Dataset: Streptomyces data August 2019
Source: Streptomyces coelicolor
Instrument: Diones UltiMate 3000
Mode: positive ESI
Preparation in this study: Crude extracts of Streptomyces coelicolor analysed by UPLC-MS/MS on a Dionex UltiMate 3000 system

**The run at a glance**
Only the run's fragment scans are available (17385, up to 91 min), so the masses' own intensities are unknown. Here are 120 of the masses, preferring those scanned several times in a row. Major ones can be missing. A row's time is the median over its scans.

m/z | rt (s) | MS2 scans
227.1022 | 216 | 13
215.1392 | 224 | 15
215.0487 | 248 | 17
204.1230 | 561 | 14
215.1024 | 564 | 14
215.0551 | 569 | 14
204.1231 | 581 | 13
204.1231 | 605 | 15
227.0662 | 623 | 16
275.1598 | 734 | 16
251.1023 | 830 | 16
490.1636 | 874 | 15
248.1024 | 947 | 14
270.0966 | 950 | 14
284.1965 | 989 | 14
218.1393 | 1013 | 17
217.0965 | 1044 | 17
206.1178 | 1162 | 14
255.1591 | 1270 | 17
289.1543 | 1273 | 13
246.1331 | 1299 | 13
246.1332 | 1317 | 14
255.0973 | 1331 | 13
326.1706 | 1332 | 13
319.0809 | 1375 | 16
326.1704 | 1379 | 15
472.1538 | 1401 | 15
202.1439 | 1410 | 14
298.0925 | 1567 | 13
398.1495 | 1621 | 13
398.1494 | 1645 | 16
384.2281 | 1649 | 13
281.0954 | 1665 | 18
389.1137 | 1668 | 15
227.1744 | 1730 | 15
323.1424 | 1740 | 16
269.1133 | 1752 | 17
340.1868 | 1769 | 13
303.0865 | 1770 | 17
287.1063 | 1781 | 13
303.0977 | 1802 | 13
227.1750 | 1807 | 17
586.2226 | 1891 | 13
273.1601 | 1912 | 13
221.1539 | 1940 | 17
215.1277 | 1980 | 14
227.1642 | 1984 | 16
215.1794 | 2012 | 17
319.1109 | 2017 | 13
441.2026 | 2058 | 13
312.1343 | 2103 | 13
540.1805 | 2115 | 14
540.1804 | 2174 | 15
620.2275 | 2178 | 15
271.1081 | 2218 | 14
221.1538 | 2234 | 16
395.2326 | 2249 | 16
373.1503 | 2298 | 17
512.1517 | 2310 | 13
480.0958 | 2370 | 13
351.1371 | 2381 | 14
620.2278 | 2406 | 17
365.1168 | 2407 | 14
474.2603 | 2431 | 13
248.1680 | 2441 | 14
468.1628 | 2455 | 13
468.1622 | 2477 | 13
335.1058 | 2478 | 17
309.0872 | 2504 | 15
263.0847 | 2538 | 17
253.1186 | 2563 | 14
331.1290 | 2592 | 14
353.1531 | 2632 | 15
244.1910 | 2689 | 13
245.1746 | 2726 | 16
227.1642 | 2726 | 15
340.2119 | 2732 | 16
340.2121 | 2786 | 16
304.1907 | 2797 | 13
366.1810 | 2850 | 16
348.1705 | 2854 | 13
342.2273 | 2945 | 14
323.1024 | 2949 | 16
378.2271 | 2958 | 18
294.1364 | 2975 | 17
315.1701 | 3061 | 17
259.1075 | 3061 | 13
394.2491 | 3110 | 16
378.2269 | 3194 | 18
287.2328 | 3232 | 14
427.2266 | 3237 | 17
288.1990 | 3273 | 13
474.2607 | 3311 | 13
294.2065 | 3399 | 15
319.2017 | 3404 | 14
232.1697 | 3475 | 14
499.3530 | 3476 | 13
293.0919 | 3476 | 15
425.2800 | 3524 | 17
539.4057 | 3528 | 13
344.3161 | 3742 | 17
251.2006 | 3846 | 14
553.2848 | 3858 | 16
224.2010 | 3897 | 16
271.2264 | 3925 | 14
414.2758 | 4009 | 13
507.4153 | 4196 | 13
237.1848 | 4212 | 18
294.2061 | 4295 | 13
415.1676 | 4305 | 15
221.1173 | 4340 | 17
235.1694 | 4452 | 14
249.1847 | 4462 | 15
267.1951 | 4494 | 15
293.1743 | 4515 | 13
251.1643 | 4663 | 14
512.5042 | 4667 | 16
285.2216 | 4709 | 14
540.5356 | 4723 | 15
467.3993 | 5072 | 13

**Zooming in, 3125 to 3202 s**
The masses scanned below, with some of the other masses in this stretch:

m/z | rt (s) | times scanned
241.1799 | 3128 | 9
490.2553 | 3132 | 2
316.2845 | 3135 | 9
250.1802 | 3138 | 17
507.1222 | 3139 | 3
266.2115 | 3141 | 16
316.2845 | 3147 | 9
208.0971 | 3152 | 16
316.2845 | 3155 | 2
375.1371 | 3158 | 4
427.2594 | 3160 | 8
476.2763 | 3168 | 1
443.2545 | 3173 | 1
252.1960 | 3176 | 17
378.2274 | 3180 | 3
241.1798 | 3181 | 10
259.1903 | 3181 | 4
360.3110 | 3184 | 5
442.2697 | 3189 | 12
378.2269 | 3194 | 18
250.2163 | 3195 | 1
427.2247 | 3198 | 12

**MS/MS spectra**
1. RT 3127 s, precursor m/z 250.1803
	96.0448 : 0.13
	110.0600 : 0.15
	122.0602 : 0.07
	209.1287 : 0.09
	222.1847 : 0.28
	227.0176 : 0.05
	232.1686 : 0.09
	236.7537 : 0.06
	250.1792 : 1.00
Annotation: Ion C15H24NO2+, likely [M+H]+ of C15H23NO2; structure open.
Assigned peaks:
  m/z 96.0448 C5H6NO+
  m/z 110.0600 C6H8NO+
  m/z 122.0602 C7H8NO+
  m/z 222.1847 C14H24NO+
  m/z 232.1686 C15H22NO+
  m/z 250.1792 precursor

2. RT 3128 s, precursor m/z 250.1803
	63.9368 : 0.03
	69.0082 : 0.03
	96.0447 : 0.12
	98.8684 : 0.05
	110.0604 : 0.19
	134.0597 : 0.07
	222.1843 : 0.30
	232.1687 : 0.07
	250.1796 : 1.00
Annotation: Ion C15H24NO2+, likely [M+H]+ of C15H23NO2; structure open.
Assigned peaks:
  m/z 96.0447 C5H6NO+
  m/z 110.0604 C6H8NO+
  m/z 134.0597 C8H8NO+
  m/z 222.1843 C14H24NO+
  m/z 232.1687 C15H22NO+
  m/z 250.1796 precursor

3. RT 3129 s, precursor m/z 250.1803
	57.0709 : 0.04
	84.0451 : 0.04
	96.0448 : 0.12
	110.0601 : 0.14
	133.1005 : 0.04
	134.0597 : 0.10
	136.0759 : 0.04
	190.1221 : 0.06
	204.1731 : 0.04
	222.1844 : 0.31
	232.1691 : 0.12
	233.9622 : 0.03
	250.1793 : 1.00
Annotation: Ion C15H24NO2+, likely [M+H]+ of C15H23NO2; structure open.
Assigned peaks:
  m/z 57.0709 C4H9+
  m/z 84.0451 C4H6NO+
  m/z 96.0448 C5H6NO+
  m/z 110.0601 C6H8NO+
  m/z 133.1005 C10H13+
  m/z 134.0597 C8H8NO+
  m/z 136.0759 C8H10NO+
  m/z 190.1221 C12H16NO+
  m/z 204.1731 C14H22N+
  m/z 222.1844 C14H24NO+
  m/z 232.1691 C15H22NO+
  m/z 250.1793 precursor

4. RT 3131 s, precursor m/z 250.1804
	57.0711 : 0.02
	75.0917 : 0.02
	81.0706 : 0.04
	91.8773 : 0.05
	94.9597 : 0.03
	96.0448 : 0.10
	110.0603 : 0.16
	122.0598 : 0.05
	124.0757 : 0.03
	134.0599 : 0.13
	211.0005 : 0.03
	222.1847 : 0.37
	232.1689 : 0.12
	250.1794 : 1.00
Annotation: Ion C15H24NO2+, likely [M+H]+ of C15H23NO2; structure open.
Assigned peaks:
  m/z 57.0711 C4H9+
  m/z 81.0706 C6H9+
  m/z 96.0448 C5H6NO+
  m/z 110.0603 C6H8NO+
  m/z 122.0598 C7H8NO+
  m/z 124.0757 C7H10NO+
  m/z 134.0599 C8H8NO+
  m/z 222.1847 C14H24NO+
  m/z 232.1689 C15H22NO+
  m/z 250.1794 precursor

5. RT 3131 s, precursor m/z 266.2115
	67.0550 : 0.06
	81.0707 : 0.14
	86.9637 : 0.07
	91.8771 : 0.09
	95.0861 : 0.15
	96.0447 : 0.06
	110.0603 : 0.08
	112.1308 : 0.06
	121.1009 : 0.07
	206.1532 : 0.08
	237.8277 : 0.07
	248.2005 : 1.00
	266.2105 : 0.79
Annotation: Ion C16H28NO2+, likely [M+H]+ of C16H27NO2; structure open.
Assigned peaks:
  m/z 67.0550 C5H7+
  m/z 81.0707 C6H9+
  m/z 95.0861 C7H11+
  m/z 96.0447 C5H6NO+
  m/z 110.0603 C6H8NO+
  m/z 121.1009 C9H13+
  m/z 206.1532 C13H20NO+
  m/z 248.2005 C16H26NO+
  m/z 266.2105 precursor

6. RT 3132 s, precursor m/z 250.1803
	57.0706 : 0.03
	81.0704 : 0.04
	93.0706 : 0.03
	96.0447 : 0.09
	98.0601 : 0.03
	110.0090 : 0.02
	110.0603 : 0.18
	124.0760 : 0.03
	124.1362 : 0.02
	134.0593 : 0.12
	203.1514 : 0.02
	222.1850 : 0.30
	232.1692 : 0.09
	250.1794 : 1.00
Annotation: Ion C15H24NO2+, likely [M+H]+ of C15H23NO2; structure open.
Assigned peaks:
  m/z 57.0706 C4H9+
  m/z 81.0704 C6H9+
  m/z 93.0706 C7H9+
  m/z 96.0447 C5H6NO+
  m/z 98.0601 C5H8NO+
  m/z 110.0603 C6H8NO+
  m/z 124.0760 C7H10NO+
  m/z 134.0593 C8H8NO+
  m/z 222.1850 C14H24NO+
  m/z 232.1692 C15H22NO+
  m/z 250.1794 precursor

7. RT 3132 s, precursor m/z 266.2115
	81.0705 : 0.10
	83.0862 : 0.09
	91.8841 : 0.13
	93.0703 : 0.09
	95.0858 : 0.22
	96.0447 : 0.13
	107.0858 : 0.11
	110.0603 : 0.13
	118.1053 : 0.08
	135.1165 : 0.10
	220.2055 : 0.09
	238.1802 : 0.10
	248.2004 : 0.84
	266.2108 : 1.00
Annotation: The ion is C16H28NO2+.
Assigned peaks:
  m/z 81.0705 C6H9+
  m/z 83.0862 C6H11+
  m/z 93.0703 C7H9+
  m/z 95.0858 C7H11+
  m/z 96.0447 C5H6NO+
  m/z 107.0858 C8H11+
  m/z 110.0603 C6H8NO+
  m/z 135.1165 C10H15+
  m/z 220.2055 C15H26N+
  m/z 238.1802 C14H24NO2+
  m/z 248.2004 C16H26NO+
  m/z 266.2108 precursor
Chance of each structure for C16H27NO2 [M+H]+:
  4-dec-9-enoylazepan-2-one, C=CCCCCCCCC(=O)C1CCCNC(=O)C1: 0.12
  not listed: 0.88

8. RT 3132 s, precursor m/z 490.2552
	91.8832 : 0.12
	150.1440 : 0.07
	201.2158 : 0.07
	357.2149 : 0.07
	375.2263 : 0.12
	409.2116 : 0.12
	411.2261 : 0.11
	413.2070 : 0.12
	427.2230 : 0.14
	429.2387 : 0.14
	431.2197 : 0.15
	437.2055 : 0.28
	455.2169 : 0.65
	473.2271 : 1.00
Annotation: Ion formula probably C25H36N3O7+.
Assigned peaks:
  m/z 357.2149 C21H29N2O3+
  m/z 375.2263 C21H31N2O4+
  m/z 409.2116 C24H29N2O4+
  m/z 411.2261 C24H31N2O4+
  m/z 413.2070 C23H29N2O5+
  m/z 427.2230 C24H31N2O5+
  m/z 429.2387 C24H33N2O5+
  m/z 431.2197 C23H31N2O6+
  m/z 437.2055 C25H29N2O5+
  m/z 455.2169 C25H31N2O6+
  m/z 473.2271 C25H33N2O7+

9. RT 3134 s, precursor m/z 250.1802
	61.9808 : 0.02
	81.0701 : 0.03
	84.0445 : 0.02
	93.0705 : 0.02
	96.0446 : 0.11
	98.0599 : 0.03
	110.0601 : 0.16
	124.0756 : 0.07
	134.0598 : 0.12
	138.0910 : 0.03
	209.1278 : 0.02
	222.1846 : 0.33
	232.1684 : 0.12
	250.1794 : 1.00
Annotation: Ion C15H24NO2+, likely [M+H]+ of C15H23NO2; structure open.
Assigned peaks:
  m/z 81.0701 C6H9+
  m/z 84.0445 C4H6NO+
  m/z 93.0705 C7H9+
  m/z 96.0446 C5H6NO+
  m/z 98.0599 C5H8NO+
  m/z 110.0601 C6H8NO+
  m/z 124.0756 C7H10NO+
  m/z 134.0598 C8H8NO+
  m/z 138.0910 C8H12NO+
  m/z 222.1846 C14H24NO+
  m/z 232.1684 C15H22NO+
  m/z 250.1794 precursor

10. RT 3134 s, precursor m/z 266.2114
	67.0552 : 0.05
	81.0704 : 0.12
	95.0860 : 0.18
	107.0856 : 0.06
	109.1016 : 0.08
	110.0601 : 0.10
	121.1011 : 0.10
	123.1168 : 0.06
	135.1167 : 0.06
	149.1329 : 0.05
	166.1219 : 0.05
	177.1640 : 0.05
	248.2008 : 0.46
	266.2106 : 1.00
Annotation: The ion is C16H28NO2+.
Assigned peaks:
  m/z 67.0552 C5H7+
  m/z 81.0704 C6H9+
  m/z 95.0860 C7H11+
  m/z 107.0856 C8H11+
  m/z 109.1016 C8H13+
  m/z 110.0601 C6H8NO+
  m/z 121.1011 C9H13+
  m/z 123.1168 C9H15+
  m/z 135.1167 C10H15+
  m/z 149.1329 C11H17+
  m/z 166.1219 C10H16NO+
  m/z 177.1640 C13H21+
  m/z 248.2008 C16H26NO+
  m/z 266.2106 precursor

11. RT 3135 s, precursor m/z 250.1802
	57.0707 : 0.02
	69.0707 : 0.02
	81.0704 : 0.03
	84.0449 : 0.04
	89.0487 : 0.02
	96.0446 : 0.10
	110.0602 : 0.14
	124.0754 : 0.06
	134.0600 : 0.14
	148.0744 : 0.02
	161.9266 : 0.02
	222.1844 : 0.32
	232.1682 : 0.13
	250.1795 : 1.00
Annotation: Ion C15H24NO2+, likely [M+H]+ of C15H23NO2; structure open.
Assigned peaks:
  m/z 57.0707 C4H9+
  m/z 69.0707 C5H9+
  m/z 81.0704 C6H9+
  m/z 84.0449 C4H6NO+
  m/z 96.0446 C5H6NO+
  m/z 110.0602 C6H8NO+
  m/z 124.0754 C7H10NO+
  m/z 134.0600 C8H8NO+
  m/z 148.0744 C9H10NO+
  m/z 222.1844 C14H24NO+
  m/z 232.1682 C15H22NO+
  m/z 250.1795 precursor

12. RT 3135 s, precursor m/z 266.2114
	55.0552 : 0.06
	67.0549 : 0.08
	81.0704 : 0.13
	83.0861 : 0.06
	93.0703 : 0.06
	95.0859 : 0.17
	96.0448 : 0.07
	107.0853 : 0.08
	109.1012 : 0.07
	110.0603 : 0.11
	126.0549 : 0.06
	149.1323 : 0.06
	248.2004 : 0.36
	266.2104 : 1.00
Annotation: The ion is C16H28NO2+.
Assigned peaks:
  m/z 55.0552 C4H7+
  m/z 67.0549 C5H7+
  m/z 81.0704 C6H9+
  m/z 83.0861 C6H11+
  m/z 93.0703 C7H9+
  m/z 95.0859 C7H11+
  m/z 96.0448 C5H6NO+
  m/z 107.0853 C8H11+
  m/z 109.1012 C8H13+
  m/z 110.0603 C6H8NO+
  m/z 126.0549 C6H8NO2+
  m/z 149.1323 C11H17+
  m/z 248.2004 C16H26NO+
  m/z 266.2104 precursor

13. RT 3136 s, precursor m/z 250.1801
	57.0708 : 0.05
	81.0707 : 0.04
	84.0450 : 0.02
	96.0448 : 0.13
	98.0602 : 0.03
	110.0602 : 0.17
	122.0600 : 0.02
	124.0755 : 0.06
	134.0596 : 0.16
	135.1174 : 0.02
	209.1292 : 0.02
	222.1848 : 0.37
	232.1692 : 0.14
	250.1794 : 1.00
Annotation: Ion C15H24NO2+, likely [M+H]+ of C15H23NO2; structure open.
Assigned peaks:
  m/z 57.0708 C4H9+
  m/z 81.0707 C6H9+
  m/z 84.0450 C4H6NO+
  m/z 96.0448 C5H6NO+
  m/z 98.0602 C5H8NO+
  m/z 110.0602 C6H8NO+
  m/z 122.0600 C7H8NO+
  m/z 124.0755 C7H10NO+
  m/z 134.0596 C8H8NO+
  m/z 135.1174 C10H15+
  m/z 222.1848 C14H24NO+
  m/z 232.1692 C15H22NO+
  m/z 250.1794 precursor

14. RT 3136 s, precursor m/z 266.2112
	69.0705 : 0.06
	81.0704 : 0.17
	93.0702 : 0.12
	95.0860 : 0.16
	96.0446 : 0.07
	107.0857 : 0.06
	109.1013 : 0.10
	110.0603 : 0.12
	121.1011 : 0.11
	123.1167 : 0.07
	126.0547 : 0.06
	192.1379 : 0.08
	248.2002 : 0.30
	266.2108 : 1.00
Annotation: The ion is C16H28NO2+.
Assigned peaks:
  m/z 69.0705 C5H9+
  m/z 81.0704 C6H9+
  m/z 93.0702 C7H9+
  m/z 95.0860 C7H11+
  m/z 96.0446 C5H6NO+
  m/z 107.0857 C8H11+
  m/z 109.1013 C8H13+
  m/z 110.0603 C6H8NO+
  m/z 121.1011 C9H13+
  m/z 123.1167 C9H15+
  m/z 126.0547 C6H8NO2+
  m/z 192.1379 C12H18NO+
  m/z 248.2002 C16H26NO+
  m/z 266.2108 precursor

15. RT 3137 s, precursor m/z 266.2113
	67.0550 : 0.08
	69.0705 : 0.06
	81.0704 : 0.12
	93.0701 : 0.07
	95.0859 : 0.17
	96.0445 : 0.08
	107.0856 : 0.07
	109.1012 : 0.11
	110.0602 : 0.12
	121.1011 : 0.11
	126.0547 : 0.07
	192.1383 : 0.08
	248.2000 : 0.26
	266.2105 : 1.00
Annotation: The ion is C16H28NO2+.
Assigned peaks:
  m/z 67.0550 C5H7+
  m/z 69.0705 C5H9+
  m/z 81.0704 C6H9+
  m/z 93.0701 C7H9+
  m/z 95.0859 C7H11+
  m/z 96.0445 C5H6NO+
  m/z 107.0856 C8H11+
  m/z 109.1012 C8H13+
  m/z 110.0602 C6H8NO+
  m/z 121.1011 C9H13+
  m/z 126.0547 C6H8NO2+
  m/z 192.1383 C12H18NO+
  m/z 248.2000 C16H26NO+
  m/z 266.2105 precursor

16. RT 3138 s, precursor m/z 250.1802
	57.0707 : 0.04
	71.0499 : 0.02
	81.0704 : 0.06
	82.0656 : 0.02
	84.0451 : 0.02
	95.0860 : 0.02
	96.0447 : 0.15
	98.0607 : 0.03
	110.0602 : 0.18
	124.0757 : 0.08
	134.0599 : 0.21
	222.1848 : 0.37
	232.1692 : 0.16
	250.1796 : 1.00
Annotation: Ion C15H24NO2+, likely [M+H]+ of C15H23NO2; structure open.
Assigned peaks:
  m/z 57.0707 C4H9+
  m/z 71.0499 C4H7O+
  m/z 81.0704 C6H9+
  m/z 82.0656 C5H8N+
  m/z 84.0451 C4H6NO+
  m/z 95.0860 C7H11+
  m/z 96.0447 C5H6NO+
  m/z 98.0607 C5H8NO+
  m/z 110.0602 C6H8NO+
  m/z 124.0757 C7H10NO+
  m/z 134.0599 C8H8NO+
  m/z 222.1848 C14H24NO+
  m/z 232.1692 C15H22NO+
  m/z 250.1796 precursor

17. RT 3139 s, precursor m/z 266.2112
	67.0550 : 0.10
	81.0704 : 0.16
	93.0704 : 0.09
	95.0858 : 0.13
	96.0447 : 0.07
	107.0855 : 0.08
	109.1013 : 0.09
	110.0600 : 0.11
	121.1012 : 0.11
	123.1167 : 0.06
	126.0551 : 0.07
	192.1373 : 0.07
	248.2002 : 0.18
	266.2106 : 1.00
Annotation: The ion is C16H28NO2+.
Assigned peaks:
  m/z 67.0550 C5H7+
  m/z 81.0704 C6H9+
  m/z 93.0704 C7H9+
  m/z 95.0858 C7H11+
  m/z 96.0447 C5H6NO+
  m/z 107.0855 C8H11+
  m/z 109.1013 C8H13+
  m/z 110.0600 C6H8NO+
  m/z 121.1012 C9H13+
  m/z 123.1167 C9H15+
  m/z 126.0551 C6H8NO2+
  m/z 192.1373 C12H18NO+
  m/z 248.2002 C16H26NO+
  m/z 266.2106 precursor

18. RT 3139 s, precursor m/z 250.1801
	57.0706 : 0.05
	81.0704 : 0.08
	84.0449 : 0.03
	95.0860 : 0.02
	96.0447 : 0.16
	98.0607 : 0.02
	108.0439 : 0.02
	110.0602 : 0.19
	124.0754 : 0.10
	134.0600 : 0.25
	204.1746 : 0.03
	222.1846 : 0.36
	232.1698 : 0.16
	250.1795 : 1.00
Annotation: Ion C15H24NO2+, likely [M+H]+ of C15H23NO2; structure open.
Assigned peaks:
  m/z 57.0706 C4H9+
  m/z 81.0704 C6H9+
  m/z 84.0449 C4H6NO+
  m/z 95.0860 C7H11+
  m/z 96.0447 C5H6NO+
  m/z 98.0607 C5H8NO+
  m/z 108.0439 C6H6NO+
  m/z 110.0602 C6H8NO+
  m/z 124.0754 C7H10NO+
  m/z 134.0600 C8H8NO+
  m/z 204.1746 C14H22N+
  m/z 222.1846 C14H24NO+
  m/z 232.1698 C15H22NO+
  m/z 250.1795 precursor

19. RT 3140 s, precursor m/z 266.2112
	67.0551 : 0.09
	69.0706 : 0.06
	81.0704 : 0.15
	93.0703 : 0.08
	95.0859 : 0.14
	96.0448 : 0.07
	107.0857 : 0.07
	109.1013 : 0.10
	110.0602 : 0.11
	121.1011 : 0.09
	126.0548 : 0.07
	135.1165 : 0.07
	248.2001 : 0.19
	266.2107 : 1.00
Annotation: The ion is C16H28NO2+.
Assigned peaks:
  m/z 67.0551 C5H7+
  m/z 69.0706 C5H9+
  m/z 81.0704 C6H9+
  m/z 93.0703 C7H9+
  m/z 95.0859 C7H11+
  m/z 96.0448 C5H6NO+
  m/z 107.0857 C8H11+
  m/z 109.1013 C8H13+
  m/z 110.0602 C6H8NO+
  m/z 121.1011 C9H13+
  m/z 126.0548 C6H8NO2+
  m/z 135.1165 C10H15+
  m/z 248.2001 C16H26NO+
  m/z 266.2107 precursor

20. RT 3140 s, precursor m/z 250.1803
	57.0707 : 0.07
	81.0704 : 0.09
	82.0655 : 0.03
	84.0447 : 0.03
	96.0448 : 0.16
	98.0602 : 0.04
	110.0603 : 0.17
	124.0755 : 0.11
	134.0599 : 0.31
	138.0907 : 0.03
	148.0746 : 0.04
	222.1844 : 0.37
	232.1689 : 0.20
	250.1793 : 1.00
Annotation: Ion C15H24NO2+, likely [M+H]+ of C15H23NO2; structure open.
Assigned peaks:
  m/z 57.0707 C4H9+
  m/z 81.0704 C6H9+
  m/z 82.0655 C5H8N+
  m/z 84.0447 C4H6NO+
  m/z 96.0448 C5H6NO+
  m/z 98.0602 C5H8NO+
  m/z 110.0603 C6H8NO+
  m/z 124.0755 C7H10NO+
  m/z 134.0599 C8H8NO+
  m/z 138.0907 C8H12NO+
  m/z 148.0746 C9H10NO+
  m/z 222.1844 C14H24NO+
  m/z 232.1689 C15H22NO+
  m/z 250.1793 precursor

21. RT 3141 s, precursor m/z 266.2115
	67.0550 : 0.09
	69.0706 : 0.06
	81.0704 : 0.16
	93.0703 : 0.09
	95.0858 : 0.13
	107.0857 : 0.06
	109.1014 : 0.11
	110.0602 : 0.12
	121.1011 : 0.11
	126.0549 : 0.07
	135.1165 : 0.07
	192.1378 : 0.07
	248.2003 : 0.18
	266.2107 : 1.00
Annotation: The ion is C16H28NO2+.
Assigned peaks:
  m/z 67.0550 C5H7+
  m/z 69.0706 C5H9+
  m/z 81.0704 C6H9+
  m/z 93.0703 C7H9+
  m/z 95.0858 C7H11+
  m/z 107.0857 C8H11+
  m/z 109.1014 C8H13+
  m/z 110.0602 C6H8NO+
  m/z 121.1011 C9H13+
  m/z 126.0549 C6H8NO2+
  m/z 135.1165 C10H15+
  m/z 192.1378 C12H18NO+
  m/z 248.2003 C16H26NO+
  m/z 266.2107 precursor

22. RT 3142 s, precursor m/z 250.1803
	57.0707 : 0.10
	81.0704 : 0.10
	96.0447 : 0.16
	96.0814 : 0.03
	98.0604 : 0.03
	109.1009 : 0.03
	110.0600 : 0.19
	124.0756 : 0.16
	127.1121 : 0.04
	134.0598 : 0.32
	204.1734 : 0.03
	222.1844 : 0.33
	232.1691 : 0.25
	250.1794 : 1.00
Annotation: Ion C15H24NO2+, likely [M+H]+ of C15H23NO2; structure open.
Assigned peaks:
  m/z 57.0707 C4H9+
  m/z 81.0704 C6H9+
  m/z 96.0447 C5H6NO+
  m/z 96.0814 C6H10N+
  m/z 98.0604 C5H8NO+
  m/z 109.1009 C8H13+
  m/z 110.0600 C6H8NO+
  m/z 124.0756 C7H10NO+
  m/z 127.1121 C8H15O+
  m/z 134.0598 C8H8NO+
  m/z 204.1734 C14H22N+
  m/z 222.1844 C14H24NO+
  m/z 232.1691 C15H22NO+
  m/z 250.1794 precursor

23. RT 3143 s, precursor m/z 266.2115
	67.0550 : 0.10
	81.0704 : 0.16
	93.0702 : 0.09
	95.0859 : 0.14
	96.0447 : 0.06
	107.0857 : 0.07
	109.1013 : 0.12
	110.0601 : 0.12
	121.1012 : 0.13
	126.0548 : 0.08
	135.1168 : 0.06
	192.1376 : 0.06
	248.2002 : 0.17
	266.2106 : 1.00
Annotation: The ion is C16H28NO2+.
Assigned peaks:
  m/z 67.0550 C5H7+
  m/z 81.0704 C6H9+
  m/z 93.0702 C7H9+
  m/z 95.0859 C7H11+
  m/z 96.0447 C5H6NO+
  m/z 107.0857 C8H11+
  m/z 109.1013 C8H13+
  m/z 110.0601 C6H8NO+
  m/z 121.1012 C9H13+
  m/z 126.0548 C6H8NO2+
  m/z 135.1168 C10H15+
  m/z 192.1376 C12H18NO+
  m/z 248.2002 C16H26NO+
  m/z 266.2106 precursor

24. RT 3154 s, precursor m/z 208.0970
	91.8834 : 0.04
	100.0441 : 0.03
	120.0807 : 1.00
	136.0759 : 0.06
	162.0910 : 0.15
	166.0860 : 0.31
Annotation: [M+H]+ of C11H13NO3; best candidate, uncertain: N-acetylphenylalanine, CC(=O)NC(Cc1ccccc1)C(=O)O.
Assigned peaks:
  m/z 120.0807 C8H10N+
  m/z 136.0759 C8H10NO+
  m/z 162.0910 C10H12NO+
  m/z 166.0860 C9H12NO2+
Chance of each structure for C11H13NO3 [M+H]+:
  N-acetylphenylalanine, CC(=O)NC(Cc1ccccc1)C(=O)O: 0.61
  not listed: 0.39

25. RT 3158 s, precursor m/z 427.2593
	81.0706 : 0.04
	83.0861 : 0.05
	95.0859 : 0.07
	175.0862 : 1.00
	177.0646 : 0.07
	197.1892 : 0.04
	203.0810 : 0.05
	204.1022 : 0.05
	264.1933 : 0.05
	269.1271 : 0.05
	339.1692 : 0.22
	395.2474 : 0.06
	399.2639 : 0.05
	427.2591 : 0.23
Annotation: Ion formula probably C25H35N2O4+. This scan alone may not settle the call.
Assigned peaks:
  m/z 81.0706 C6H9+
  m/z 83.0861 C6H11+
  m/z 95.0859 C7H11+
  m/z 175.0862 C10H11N2O+
  m/z 177.0646 C9H9N2O2+
  m/z 197.1892 C13H25O+
  m/z 203.0810 C11H11N2O2+
  m/z 204.1022 C12H14NO2+
  m/z 264.1933 C16H26NO2+
  m/z 269.1271 C16H17N2O2+
  m/z 339.1692 C20H23N2O3+
  m/z 399.2639 C24H35N2O3+
  m/z 427.2591 precursor
Chance of each structure for C25H34N2O4 [M+H]+:
  CCCCCCCCCCCC1=C(O)C(=O)C=C(Nc2ccc(NC(C)=O)cc2)C1=O: 0.26
  not listed: 0.74

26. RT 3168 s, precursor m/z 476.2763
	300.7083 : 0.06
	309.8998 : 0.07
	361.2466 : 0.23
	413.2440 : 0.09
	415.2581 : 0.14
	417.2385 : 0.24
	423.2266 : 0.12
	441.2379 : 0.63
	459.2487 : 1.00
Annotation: Ion formula probably C25H38N3O6+.
Assigned peaks:
  m/z 361.2466 C21H33N2O3+
  m/z 413.2440 C24H33N2O4+
  m/z 415.2581 C24H35N2O4+
  m/z 417.2385 C23H33N2O5+
  m/z 423.2266 C25H31N2O4+
  m/z 441.2379 C25H33N2O5+
  m/z 459.2487 C25H35N2O6+

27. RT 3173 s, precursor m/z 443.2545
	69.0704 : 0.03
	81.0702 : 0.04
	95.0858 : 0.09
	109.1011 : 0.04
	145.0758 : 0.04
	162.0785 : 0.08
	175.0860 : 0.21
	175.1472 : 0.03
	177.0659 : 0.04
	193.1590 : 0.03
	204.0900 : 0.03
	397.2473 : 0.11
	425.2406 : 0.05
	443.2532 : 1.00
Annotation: Mass differences fit H2O to 425.2406, CH2O2 to 397.2473. Tentative formulas, best first: C25H35N2O5+ 0.88. The first would be C25H34N2O5 as [M+H]+. Assuming C25H35N2O5+: fragments: 425.2406 C25H33N2O4+, 397.2473 C24H33N2O3+, 193.1590 C13H21O+, 177.0659 C9H9N2O2+, 175.1472 C13H19+, 175.0860 C10H11N2O+, 145.0758 C9H9N2+, 109.1011 C8H13+, 95.0858 C7H11+, 81.0702 C6H9+, 69.0704 C5H9+. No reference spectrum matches.

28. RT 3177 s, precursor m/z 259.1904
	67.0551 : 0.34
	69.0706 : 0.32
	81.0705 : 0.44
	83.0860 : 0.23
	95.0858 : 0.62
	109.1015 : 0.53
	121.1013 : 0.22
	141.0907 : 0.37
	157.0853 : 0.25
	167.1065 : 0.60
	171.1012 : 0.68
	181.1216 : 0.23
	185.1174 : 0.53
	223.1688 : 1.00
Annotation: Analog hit: FA 14:1 | [M+H]+ | delta +31.9898 | +O2. Likely C14H26O4, observed as [M+H]+. The scaffold is a hypothesis.
Assigned peaks:
  m/z 67.0551 C5H7+
  m/z 69.0706 C5H9+
  m/z 81.0705 C6H9+
  m/z 83.0860 C6H11+
  m/z 95.0858 C7H11+
  m/z 109.1015 C8H13+
  m/z 121.1013 C9H13+
  m/z 141.0907 C8H13O2+
  m/z 157.0853 C8H13O3+
  m/z 171.1012 C9H15O3+
  m/z 181.1216 C11H17O2+
  m/z 185.1174 C10H17O3+
  m/z 223.1688 C14H23O2+

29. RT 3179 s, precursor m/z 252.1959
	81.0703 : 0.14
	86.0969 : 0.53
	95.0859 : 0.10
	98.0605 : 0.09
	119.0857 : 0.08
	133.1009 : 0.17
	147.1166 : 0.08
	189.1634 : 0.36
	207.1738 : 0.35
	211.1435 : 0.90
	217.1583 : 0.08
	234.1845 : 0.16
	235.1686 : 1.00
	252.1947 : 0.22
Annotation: The ion is C15H26NO2+.
Assigned peaks:
  m/z 81.0703 C6H9+
  m/z 86.0969 C5H12N+
  m/z 95.0859 C7H11+
  m/z 98.0605 C5H8NO+
  m/z 119.0857 C9H11+
  m/z 133.1009 C10H13+
  m/z 147.1166 C11H15+
  m/z 189.1634 C14H21+
  m/z 207.1738 C14H23O+
  m/z 217.1583 C15H21O+
  m/z 234.1845 C15H24NO+
  m/z 235.1686 C15H23O2+
  m/z 252.1947 precursor

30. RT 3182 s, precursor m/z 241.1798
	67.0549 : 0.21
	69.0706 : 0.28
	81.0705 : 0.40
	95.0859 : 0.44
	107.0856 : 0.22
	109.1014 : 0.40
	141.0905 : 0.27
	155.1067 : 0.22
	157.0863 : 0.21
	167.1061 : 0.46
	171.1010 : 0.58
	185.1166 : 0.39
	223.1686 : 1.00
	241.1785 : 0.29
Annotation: Elutes with scan 28, and the two masses fit one molecule, C14H26O4, as [M+H]+ there and [M+H-H2O]+ here. The ion is then C14H25O3+.
Assigned peaks:
  m/z 67.0549 C5H7+
  m/z 69.0706 C5H9+
  m/z 81.0705 C6H9+
  m/z 95.0859 C7H11+
  m/z 107.0856 C8H11+
  m/z 109.1014 C8H13+
  m/z 141.0905 C8H13O2+
  m/z 155.1067 C9H15O2+
  m/z 157.0863 C8H13O3+
  m/z 167.1061 C10H15O2+
  m/z 171.1010 C9H15O3+
  m/z 185.1166 C10H17O3+
  m/z 223.1686 C14H23O2+
  m/z 241.1785 precursor

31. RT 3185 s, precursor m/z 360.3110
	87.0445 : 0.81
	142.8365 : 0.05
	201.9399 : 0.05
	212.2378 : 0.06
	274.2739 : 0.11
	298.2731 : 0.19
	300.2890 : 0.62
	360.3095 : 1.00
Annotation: The ion is C20H42NO4+.
Assigned peaks:
  m/z 87.0445 C4H7O2+
  m/z 212.2378 C14H30N+
  m/z 274.2739 C16H36NO2+
  m/z 298.2731 C18H36NO2+
  m/z 300.2890 C18H38NO2+
  m/z 360.3095 precursor

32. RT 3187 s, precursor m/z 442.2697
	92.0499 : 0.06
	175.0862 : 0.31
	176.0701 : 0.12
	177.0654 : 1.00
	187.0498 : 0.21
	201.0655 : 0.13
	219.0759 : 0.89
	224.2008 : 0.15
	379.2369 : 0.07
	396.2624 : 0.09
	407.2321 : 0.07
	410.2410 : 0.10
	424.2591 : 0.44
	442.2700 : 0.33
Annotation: Ion formula probably C25H36N3O4+.
Assigned peaks:
  m/z 92.0499 C6H6N+
  m/z 175.0862 C10H11N2O+
  m/z 176.0701 C10H10NO2+
  m/z 177.0654 C9H9N2O2+
  m/z 187.0498 C10H7N2O2+
  m/z 201.0655 C11H9N2O2+
  m/z 219.0759 C11H11N2O3+
  m/z 224.2008 C14H26NO+
  m/z 379.2369 C24H31N2O2+
  m/z 396.2624 C24H34N3O2+
  m/z 407.2321 C25H31N2O3+
  m/z 410.2410 C24H32N3O3+
  m/z 424.2591 C25H34N3O3+
  m/z 442.2700 precursor

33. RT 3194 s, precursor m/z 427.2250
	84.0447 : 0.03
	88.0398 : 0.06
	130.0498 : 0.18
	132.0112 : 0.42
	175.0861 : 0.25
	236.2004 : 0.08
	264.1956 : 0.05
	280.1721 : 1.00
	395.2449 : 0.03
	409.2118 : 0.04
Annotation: By mass alone: 130.0498 C5H8NO3+, 88.0398 C3H6NO2+. Tentative formulas, best first: C21H35N2O5S+ 0.23. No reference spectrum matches.

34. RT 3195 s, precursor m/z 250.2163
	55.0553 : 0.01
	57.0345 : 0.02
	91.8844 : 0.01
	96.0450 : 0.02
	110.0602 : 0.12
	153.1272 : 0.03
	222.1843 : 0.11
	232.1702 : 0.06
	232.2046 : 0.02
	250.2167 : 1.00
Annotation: Ion C16H28NO+, likely [M+H]+ of C16H27NO; structure open.
Assigned peaks:
  m/z 55.0553 C4H7+
  m/z 57.0345 C3H5O+
  m/z 96.0450 C5H6NO+
  m/z 110.0602 C6H8NO+
  m/z 153.1272 C10H17O+
  m/z 222.1843 C14H24NO+
  m/z 232.2046 C16H26N+
  m/z 250.2167 precursor

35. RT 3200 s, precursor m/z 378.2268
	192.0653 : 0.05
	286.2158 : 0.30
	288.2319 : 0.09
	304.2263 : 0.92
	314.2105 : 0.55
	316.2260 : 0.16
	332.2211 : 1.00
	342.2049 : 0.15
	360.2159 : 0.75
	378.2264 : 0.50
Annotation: Ion C21H32NO5+, likely [M+H]+ of C21H31NO5; structure open.
Assigned peaks:
  m/z 192.0653 C10H10NO3+
  m/z 286.2158 C19H28NO+
  m/z 288.2319 C19H30NO+
  m/z 304.2263 C19H30NO2+
  m/z 314.2105 C20H28NO2+
  m/z 316.2260 C20H30NO2+
  m/z 332.2211 C20H30NO3+
  m/z 342.2049 C21H28NO3+
  m/z 360.2159 C21H30NO4+
  m/z 378.2264 precursor

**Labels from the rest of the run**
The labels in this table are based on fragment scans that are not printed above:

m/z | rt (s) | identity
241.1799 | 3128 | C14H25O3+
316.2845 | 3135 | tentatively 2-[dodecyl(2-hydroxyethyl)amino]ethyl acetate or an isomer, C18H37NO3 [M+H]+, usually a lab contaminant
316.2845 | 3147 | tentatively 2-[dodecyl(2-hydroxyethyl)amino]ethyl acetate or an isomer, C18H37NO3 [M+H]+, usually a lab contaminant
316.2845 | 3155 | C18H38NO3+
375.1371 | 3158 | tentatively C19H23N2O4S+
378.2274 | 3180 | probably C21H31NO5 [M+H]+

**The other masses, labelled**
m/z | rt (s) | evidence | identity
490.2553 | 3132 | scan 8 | tentatively C25H36N3O7+
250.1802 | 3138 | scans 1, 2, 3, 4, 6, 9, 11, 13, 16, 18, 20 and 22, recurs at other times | probably C15H23NO2 [M+H]+ (perhaps background, or a peak's tail)
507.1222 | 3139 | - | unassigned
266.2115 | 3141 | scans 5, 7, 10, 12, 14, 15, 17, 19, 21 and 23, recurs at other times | probably C16H27NO2 [M+H]+ (perhaps background, or a peak's tail)
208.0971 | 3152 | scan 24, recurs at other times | tentatively N-acetylphenylalanine, C11H13NO3 [M+H]+ (perhaps background, or a peak's tail)
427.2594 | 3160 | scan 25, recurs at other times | tentatively C25H35N2O4+ (perhaps background, or a peak's tail)
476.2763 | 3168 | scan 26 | tentatively C25H38N3O6+
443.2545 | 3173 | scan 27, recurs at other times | unassigned (perhaps background, or a peak's tail)
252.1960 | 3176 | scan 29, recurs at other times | C15H26NO2+ (perhaps background, or a peak's tail)
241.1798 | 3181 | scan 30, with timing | probably [M+H-H2O]+ of the molecule that gives 259.1903 (C14H26O4)
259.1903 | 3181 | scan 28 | probably C14H26O4 [M+H]+
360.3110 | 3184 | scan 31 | C20H42NO4+
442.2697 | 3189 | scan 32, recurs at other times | tentatively C25H36N3O4+ (perhaps background, or a peak's tail)
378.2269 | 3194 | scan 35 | probably C21H31NO5 [M+H]+
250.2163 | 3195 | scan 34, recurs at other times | probably C16H27NO [M+H]+ (perhaps background, or a peak's tail)
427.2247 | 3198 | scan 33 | unassigned

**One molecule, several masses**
- At 3181 s, 2 masses probably come from one molecule, C14H26O4: 259.1903 [M+H]+ and 241.1798 [M+H-H2O]+.